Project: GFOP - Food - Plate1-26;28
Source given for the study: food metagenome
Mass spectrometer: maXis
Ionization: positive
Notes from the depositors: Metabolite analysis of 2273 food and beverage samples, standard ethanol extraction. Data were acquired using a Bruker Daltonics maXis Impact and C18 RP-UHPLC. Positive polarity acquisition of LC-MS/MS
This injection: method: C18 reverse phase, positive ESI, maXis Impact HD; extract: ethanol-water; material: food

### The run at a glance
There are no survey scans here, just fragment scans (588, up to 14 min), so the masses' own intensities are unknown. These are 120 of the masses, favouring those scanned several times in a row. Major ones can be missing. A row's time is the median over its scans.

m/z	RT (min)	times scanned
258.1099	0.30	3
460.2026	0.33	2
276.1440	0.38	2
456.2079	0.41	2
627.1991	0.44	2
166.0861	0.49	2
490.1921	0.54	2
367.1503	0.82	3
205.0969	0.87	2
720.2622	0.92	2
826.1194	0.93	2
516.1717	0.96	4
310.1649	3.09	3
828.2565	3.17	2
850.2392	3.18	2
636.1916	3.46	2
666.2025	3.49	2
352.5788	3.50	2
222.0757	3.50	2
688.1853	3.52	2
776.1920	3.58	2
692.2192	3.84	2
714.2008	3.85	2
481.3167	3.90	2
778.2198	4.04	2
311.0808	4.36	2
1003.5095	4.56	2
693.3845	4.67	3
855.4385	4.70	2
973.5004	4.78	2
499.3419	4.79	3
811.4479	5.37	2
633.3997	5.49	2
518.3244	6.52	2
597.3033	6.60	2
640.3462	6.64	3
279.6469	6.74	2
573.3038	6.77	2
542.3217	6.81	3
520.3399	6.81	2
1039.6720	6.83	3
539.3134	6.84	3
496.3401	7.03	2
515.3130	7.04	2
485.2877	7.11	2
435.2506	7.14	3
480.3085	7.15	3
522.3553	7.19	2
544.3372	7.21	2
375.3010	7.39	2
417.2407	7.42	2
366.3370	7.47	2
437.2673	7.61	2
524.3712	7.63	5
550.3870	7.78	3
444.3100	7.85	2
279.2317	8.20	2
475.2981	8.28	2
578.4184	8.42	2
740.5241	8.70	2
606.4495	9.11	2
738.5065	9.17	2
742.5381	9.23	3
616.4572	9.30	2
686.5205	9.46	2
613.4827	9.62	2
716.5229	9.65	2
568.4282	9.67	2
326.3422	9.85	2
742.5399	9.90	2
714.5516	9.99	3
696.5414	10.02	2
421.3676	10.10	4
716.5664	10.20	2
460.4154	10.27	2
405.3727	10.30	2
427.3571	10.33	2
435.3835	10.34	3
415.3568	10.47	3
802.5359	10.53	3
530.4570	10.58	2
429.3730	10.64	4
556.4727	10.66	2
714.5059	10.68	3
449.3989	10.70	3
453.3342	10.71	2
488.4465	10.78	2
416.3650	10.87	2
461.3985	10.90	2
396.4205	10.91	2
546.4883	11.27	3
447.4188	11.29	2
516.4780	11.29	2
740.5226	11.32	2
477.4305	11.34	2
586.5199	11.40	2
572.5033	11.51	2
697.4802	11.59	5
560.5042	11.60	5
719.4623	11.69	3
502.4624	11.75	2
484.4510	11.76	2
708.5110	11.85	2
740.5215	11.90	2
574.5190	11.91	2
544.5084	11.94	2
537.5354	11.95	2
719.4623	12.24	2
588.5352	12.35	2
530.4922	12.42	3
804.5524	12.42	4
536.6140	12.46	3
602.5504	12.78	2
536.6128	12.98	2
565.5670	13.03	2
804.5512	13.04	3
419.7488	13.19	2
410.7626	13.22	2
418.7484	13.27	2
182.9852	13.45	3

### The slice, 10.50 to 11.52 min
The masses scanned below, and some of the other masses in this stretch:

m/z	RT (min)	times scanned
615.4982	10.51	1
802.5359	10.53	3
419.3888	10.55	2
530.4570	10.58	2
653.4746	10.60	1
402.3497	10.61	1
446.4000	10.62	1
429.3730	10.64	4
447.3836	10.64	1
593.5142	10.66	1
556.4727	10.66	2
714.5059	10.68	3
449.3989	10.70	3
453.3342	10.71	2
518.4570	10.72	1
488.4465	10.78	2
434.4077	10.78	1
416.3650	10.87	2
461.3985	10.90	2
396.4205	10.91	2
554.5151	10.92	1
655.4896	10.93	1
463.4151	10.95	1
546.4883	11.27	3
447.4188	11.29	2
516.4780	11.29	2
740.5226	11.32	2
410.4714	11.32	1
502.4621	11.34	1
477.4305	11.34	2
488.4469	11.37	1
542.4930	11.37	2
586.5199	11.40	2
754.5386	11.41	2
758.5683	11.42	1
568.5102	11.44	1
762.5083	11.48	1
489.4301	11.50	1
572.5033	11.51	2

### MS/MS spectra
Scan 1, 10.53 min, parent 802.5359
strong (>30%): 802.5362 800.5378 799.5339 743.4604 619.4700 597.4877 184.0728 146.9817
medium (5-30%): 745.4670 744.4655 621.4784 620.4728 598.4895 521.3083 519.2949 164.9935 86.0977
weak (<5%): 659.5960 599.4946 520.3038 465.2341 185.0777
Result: Tentative composition C44H78NNaO8P+. Confidence 0.85. Likely class: Glycerophospholipids.
Assigned peaks:
- 146.9817 C2H5NaO4P+
- 597.4877 C39H65O4+
- 743.4604 C41H69NaO8P+
- 802.5362 C44H78NNaO8P+ precursor

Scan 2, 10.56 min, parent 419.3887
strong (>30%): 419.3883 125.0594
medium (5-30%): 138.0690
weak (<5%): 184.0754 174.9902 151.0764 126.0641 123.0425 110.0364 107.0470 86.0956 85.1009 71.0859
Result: C28H51O2+; most likely C28H50O2 as [M+H]+. No structure assigned. Confidence 0.94.
Assigned peaks:
- 85.1009 C6H13+
- 125.0594 C7H9O2+
- 419.3883 C28H51O2+ precursor
Structure candidates for C28H50O2 [M+H]+, most likely first:
- CCCCCCCCCCCCCCCCCCCCCc1cc(O)cc(OC)c1: 21%
- 5-henicosyl-2-methylbenzene-1,3-diol, CCCCCCCCCCCCCCCCCCCCCc1cc(O)c(C)c(O)c1: 20%
- other: 59%

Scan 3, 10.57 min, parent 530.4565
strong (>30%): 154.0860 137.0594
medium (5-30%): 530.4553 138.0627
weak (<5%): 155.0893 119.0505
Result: [M+H]+ of FA 26:1 amide of dopamine, C34H59NO3; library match, given at the level the spectrum supports. The chain is known only by its carbons and double bonds. (N-acyl amide).
Assigned peaks:
- 137.0594 C8H9O2+
- 154.0860 C8H12NO2+
- 530.4553 C34H60NO3+ precursor

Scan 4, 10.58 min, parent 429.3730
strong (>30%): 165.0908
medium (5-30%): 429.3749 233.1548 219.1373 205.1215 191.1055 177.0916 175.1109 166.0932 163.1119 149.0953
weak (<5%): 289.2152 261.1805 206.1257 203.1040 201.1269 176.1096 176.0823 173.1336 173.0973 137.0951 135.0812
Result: The ion is C29H49O2+. Confidence 0.98. Likely class: Prenol lipids.
Assigned peaks:
- 135.0812 C9H11O+
- 149.0953 C10H13O+
- 163.1119 C11H15O+
- 165.0908 C10H13O2+
- 175.1109 C12H15O+
- 177.0916 C11H13O2+
- 191.1055 C12H15O2+
- 205.1215 C13H17O2+
- 219.1373 C14H19O2+
- 289.2152 C19H29O2+
- 429.3749 C29H49O2+ precursor
Structure candidates for C29H48O2 [M+H]+, most likely first:
- Cc1c(C)c2c(c(C)c1O)CCC(C)(C=CCC(C)CCCC(C)CCCC(C)C)O2: 26%
- other: 74%

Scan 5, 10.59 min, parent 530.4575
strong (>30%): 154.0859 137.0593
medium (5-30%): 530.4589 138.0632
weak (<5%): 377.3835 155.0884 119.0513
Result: [M+H]+ of FA 26:1 amide of dopamine, C34H59NO3; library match, given at the level the spectrum supports. Double-bond position and branching are not determined. (N-acyl amide).
Assigned peaks:
- 137.0593 C8H9O2+
- 154.0859 C8H12NO2+
- 530.4589 C34H60NO3+ precursor

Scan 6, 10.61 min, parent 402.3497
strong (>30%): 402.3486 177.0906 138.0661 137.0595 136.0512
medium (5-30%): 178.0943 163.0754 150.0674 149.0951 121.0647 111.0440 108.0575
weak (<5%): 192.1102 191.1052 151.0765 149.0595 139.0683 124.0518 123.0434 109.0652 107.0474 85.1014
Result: Small ions: 138.0661 C6H8N3O+, 121.0647 C8H9O+, 111.0440 C6H7O2+.

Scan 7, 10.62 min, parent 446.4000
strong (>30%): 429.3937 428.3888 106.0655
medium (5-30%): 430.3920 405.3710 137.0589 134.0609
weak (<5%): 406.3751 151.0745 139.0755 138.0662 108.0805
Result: C29H52NO2+; most likely C29H51NO2 as [M+H]+. No structure assigned. Confidence 0.79.
Assigned peaks:
- 106.0655 C7H8N+
- 137.0589 C8H9O2+
- 405.3710 C27H49O2+
- 428.3888 C29H50NO+

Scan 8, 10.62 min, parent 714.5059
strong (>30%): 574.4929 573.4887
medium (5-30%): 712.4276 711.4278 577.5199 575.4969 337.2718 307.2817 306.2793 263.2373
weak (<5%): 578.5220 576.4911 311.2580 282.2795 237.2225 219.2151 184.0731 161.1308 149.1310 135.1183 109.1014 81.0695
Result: Lipid: PE 34:3 (C39H72NO8P, [M+H]+). Sum composition; the individual chains are not resolved.
Assigned peaks:
- 263.2373 C18H31O+
- 306.2793 C20H36NO+
- 311.2580 C19H35O3+
- 573.4887 C37H65O4+
- 577.5199 C37H69O4+

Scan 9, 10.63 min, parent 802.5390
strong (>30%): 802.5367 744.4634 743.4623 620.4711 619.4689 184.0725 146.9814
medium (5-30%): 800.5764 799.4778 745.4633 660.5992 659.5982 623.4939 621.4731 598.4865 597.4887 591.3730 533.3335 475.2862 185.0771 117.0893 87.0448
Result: C44H78NNaO8P+; most likely C44H78NO8P as [M+Na]+. No structure assigned. Confidence 0.90. Likely class: Glycerophospholipids.
Assigned peaks:
- 87.0448 C4H7O2+
- 146.9814 C2H5NaO4P+
- 597.4887 C39H65O4+
- 743.4623 C41H69NaO8P+
- 802.5367 C44H78NNaO8P+ precursor

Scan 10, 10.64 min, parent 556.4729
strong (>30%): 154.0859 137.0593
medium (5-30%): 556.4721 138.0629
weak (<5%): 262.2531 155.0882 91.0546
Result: C36H61NO3, seen as [M+H]+: FA 28:2 amide of dopamine. Belongs to N-acyl amide.
Assigned peaks:
- 91.0546 C7H7+
- 137.0593 C8H9O2+
- 154.0859 C8H12NO2+
- 262.2531 C18H32N+
- 556.4721 C36H62NO3+ precursor

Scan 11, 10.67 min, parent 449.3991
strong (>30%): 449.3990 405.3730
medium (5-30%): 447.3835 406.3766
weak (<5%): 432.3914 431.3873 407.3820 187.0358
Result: Formula only (level 4): ion C29H53O3+; adduct uncertain.
Assigned peaks:
- 405.3730 C27H49O2+
- 431.3873 C29H51O2+
- 449.3990 C29H53O3+ precursor

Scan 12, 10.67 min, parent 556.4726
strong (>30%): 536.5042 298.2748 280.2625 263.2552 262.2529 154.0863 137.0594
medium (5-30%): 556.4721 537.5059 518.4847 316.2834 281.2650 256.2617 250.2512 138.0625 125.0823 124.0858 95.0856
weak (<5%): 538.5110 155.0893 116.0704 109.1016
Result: Probably FA 28:2 amide of dopamine, C36H61NO3, as [M+H]+. Confidence 0.76.
Assigned peaks:
- 95.0856 C7H11+
- 109.1016 C8H13+
- 116.0704 C5H10NO2+
- 137.0594 C8H9O2+
- 154.0863 C8H12NO2+
- 262.2529 C18H32N+
- 280.2625 C18H34NO+
- 298.2748 C18H36NO2+
- 316.2834 C18H38NO3+
- 556.4721 C36H62NO3+ precursor

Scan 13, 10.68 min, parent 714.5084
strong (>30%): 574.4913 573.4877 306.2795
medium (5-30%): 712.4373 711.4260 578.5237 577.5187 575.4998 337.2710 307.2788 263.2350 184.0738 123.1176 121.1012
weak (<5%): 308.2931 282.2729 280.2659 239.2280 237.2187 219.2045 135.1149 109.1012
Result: The ion is C39H73NO8P+. Confidence 0.99. Likely class: Glycerophospholipids.
Assigned peaks:
- 121.1012 C9H13+
- 123.1176 C9H15+
- 184.0738 C5H15NO4P+
- 306.2795 C20H36NO+
- 573.4877 C37H65O4+
- 577.5187 C37H69O4+

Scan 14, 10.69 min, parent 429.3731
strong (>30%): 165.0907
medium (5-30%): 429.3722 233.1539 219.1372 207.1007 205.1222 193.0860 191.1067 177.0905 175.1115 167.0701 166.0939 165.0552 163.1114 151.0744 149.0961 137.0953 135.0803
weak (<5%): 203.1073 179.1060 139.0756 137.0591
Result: Tentative composition C29H49O2+. Confidence 0.58.
Assigned peaks:
- 135.0803 C9H11O+
- 137.0591 C8H9O2+
- 137.0953 C9H13O+
- 149.0961 C10H13O+
- 151.0744 C9H11O2+
- 163.1114 C11H15O+
- 165.0907 C10H13O2+
- 175.1115 C12H15O+
- 177.0905 C11H13O2+
- 191.1067 C12H15O2+
- 203.1073 C13H15O2+
- 205.1222 C13H17O2+
- 219.1372 C14H19O2+
- 233.1539 C15H21O2+
- 429.3722 C29H49O2+ precursor

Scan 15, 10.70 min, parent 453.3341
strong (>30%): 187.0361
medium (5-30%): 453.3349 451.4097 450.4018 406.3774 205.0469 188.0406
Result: Tentative composition C28H46NaO3+. This ion alone may not settle the call. Confidence 0.70.
Assigned peaks:
- 187.0361 C9H8NaO3+
- 453.3349 C28H46NaO3+ precursor

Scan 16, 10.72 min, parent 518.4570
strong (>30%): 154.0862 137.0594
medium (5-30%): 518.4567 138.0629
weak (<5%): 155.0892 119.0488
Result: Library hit: CCCCCCCCCCCCCCCCCCCCCCCCC(=O)NCCc1ccc(O)c(O)c1; C33H59NO3; [M+H]+. The spectrum does not place double bonds or branches.
Assigned peaks:
- 119.0488 C8H7O+
- 137.0594 C8H9O2+
- 154.0862 C8H12NO2+
- 518.4567 C33H60NO3+ precursor

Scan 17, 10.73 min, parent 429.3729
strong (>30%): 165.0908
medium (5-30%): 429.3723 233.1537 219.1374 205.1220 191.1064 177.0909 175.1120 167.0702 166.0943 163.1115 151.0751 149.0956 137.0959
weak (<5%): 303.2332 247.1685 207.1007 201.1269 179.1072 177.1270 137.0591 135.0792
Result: The ion is C29H49O2+. Confidence 0.98. Likely class: Prenol lipids.
Assigned peaks:
- 137.0959 C9H13O+
- 149.0956 C10H13O+
- 151.0751 C9H11O2+
- 163.1115 C11H15O+
- 165.0908 C10H13O2+
- 175.1120 C12H15O+
- 177.0909 C11H13O2+
- 191.1064 C12H15O2+
- 205.1220 C13H17O2+
- 219.1374 C14H19O2+
- 233.1537 C15H21O2+
- 429.3723 C29H49O2+ precursor

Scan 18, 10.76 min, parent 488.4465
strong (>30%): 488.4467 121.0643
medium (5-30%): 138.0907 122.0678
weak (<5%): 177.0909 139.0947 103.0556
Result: Putatively N-Tetracosanoyltyramine (C32H57NO2, [M+H]+): CCCCCCCCCCCCCCCCCCCCCCCC(=O)NCCc1ccc(O)cc1 Branching and double-bond position are not determined by this spectrum. Class: Phenols.
Assigned peaks:
- 121.0643 C8H9O+
- 138.0907 C8H12NO+
- 488.4467 C32H58NO2+ precursor

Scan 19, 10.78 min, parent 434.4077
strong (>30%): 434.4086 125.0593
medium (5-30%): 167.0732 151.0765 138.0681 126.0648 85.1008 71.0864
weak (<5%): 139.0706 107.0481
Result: Small ions: 125.0593 C7H9O2+, 85.1008 C6H13+.

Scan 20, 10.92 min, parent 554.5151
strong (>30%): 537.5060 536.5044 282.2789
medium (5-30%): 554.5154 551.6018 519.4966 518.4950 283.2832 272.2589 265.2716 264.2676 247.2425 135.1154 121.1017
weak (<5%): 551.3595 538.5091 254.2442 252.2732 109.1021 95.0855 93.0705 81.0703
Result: C34H68NO4+; most likely C34H67NO4 as [M+H]+. No structure assigned. Confidence 0.98. Likely class: Sphingolipids.
Assigned peaks:
- 121.1017 C9H13+
- 247.2425 C18H31+
- 264.2676 C18H34N+
- 272.2589 C16H34NO2+
- 282.2789 C18H36NO+
- 536.5044 C34H66NO3+
- 554.5154 C34H68NO4+ precursor

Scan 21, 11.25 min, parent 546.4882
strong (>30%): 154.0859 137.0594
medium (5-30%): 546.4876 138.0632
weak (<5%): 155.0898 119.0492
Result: C35H63NO3, [M+H]+, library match (level 2). SMILES CCCCCCCCCCCCCCCCCCCCCCCCCCC(=O)NCCc1ccc(O)c(O)c1 The spectrum does not place double bonds or branches.
Assigned peaks:
- 119.0492 C8H7O+
- 137.0594 C8H9O2+
- 154.0859 C8H12NO2+
- 546.4876 C35H64NO3+ precursor

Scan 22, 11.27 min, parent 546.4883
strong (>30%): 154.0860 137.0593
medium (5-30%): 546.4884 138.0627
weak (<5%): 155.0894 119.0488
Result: Level 2: C35H63NO3 | [M+H]+ | CCCCCCCCCCCCCCCCCCCCCCCCCCC(=O)NCCc1ccc(O)c(O)c1 Branching and double-bond position are not determined by this spectrum.
Assigned peaks:
- 119.0488 C8H7O+
- 137.0593 C8H9O2+
- 154.0860 C8H12NO2+
- 546.4884 C35H64NO3+ precursor

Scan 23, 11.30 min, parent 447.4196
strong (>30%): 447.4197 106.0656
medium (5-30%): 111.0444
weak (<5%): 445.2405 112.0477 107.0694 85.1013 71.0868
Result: Small ions: 111.0444 C6H7O2+, 106.0656 C7H8N+.

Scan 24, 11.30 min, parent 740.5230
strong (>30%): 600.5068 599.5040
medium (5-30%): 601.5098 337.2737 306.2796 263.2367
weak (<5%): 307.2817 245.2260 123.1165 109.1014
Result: Level 3: PE 36:4 | C41H74NO8P | [M+H]+.
Assigned peaks:
- 263.2367 C18H31O+
- 306.2796 C20H36NO+
- 337.2737 C21H37O3+
- 599.5040 C39H67O4+

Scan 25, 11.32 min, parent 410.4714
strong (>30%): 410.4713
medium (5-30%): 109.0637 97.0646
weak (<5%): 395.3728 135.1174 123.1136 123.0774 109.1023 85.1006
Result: Small ions: 97.0646 C6H9O+, 85.1006 C6H13+.

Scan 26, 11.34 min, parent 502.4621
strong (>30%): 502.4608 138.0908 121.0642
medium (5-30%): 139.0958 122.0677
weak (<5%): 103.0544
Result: Likely N-[2-(4-hydroxyphenyl)ethyl]pentacosanamide, CCCCCCCCCCCCCCCCCCCCCCCCC(=O)NCCc1ccc(O)cc1 or a close isomer (C33H59NO2, [M+H]+). Confidence 0.80. Likely class: Phenols.
Assigned peaks:
- 103.0544 C8H7+
- 121.0642 C8H9O+
- 138.0908 C8H12NO+
- 502.4608 C33H60NO2+ precursor
Structure candidates for C33H59NO2 [M+H]+, most likely first:
- N-[2-(4-hydroxyphenyl)ethyl]pentacosanamide, CCCCCCCCCCCCCCCCCCCCCCCCC(=O)NCCc1ccc(O)cc1: 39%
- other: 61%

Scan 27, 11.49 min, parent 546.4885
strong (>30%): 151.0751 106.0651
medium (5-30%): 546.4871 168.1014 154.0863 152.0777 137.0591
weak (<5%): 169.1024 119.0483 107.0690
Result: The ion is C35H64NO3+. Confidence 0.99. Likely class: Phenols.
Assigned peaks:
- 106.0651 C7H8N+
- 137.0591 C8H9O2+
- 151.0751 C9H11O2+
- 154.0863 C8H12NO2+
- 168.1014 C9H14NO2+
- 546.4871 C35H64NO3+ precursor

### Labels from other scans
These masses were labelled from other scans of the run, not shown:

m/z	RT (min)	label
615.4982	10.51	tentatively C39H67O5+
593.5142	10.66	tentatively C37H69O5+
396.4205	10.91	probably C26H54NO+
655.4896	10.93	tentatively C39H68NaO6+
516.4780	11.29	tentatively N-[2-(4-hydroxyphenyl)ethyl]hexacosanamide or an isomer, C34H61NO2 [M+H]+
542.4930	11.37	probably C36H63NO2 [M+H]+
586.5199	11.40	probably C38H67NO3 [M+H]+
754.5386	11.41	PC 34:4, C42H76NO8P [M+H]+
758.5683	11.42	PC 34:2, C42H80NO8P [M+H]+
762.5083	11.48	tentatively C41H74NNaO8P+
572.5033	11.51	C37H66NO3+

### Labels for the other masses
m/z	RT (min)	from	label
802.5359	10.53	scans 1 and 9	probably C44H78NO8P [M+Na]+
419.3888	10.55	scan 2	probably C28H50O2 [M+H]+
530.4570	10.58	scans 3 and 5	putatively FA 26:1 amide of dopamine, C34H59NO3 [M+H]+
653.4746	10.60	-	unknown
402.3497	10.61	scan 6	unknown
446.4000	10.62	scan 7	probably C29H51NO2 [M+H]+
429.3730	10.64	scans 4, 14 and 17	C29H49O2+
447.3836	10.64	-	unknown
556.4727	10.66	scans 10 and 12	putatively FA 28:2 amide of dopamine, C36H61NO3 [M+H]+
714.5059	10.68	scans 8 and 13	PE 34:3, C39H72NO8P [M+H]+
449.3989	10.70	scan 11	C29H53O3+
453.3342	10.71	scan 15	tentatively C28H46NaO3+
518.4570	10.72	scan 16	putatively CCCCCCCCCCCCCCCCCCCCCCCCC(=O)NCCc1ccc(O)c(O)c1 or an isomer, C33H59NO3 [M+H]+
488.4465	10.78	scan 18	putatively N-Tetracosanoyltyramine or an isomer, C32H57NO2 [M+H]+
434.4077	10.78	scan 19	unknown
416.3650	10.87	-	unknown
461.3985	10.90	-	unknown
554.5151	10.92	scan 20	probably C34H67NO4 [M+H]+
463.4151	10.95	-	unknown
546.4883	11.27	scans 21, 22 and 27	putatively CCCCCCCCCCCCCCCCCCCCCCCCCCC(=O)NCCc1ccc(O)c(O)c1 or an isomer, C35H63NO3 [M+H]+
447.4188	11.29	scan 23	unknown
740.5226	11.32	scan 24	PE 36:4, C41H74NO8P [M+H]+
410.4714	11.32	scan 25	unknown
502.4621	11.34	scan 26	likely N-[2-(4-hydroxyphenyl)ethyl]pentacosanamide or an isomer, C33H59NO2 [M+H]+
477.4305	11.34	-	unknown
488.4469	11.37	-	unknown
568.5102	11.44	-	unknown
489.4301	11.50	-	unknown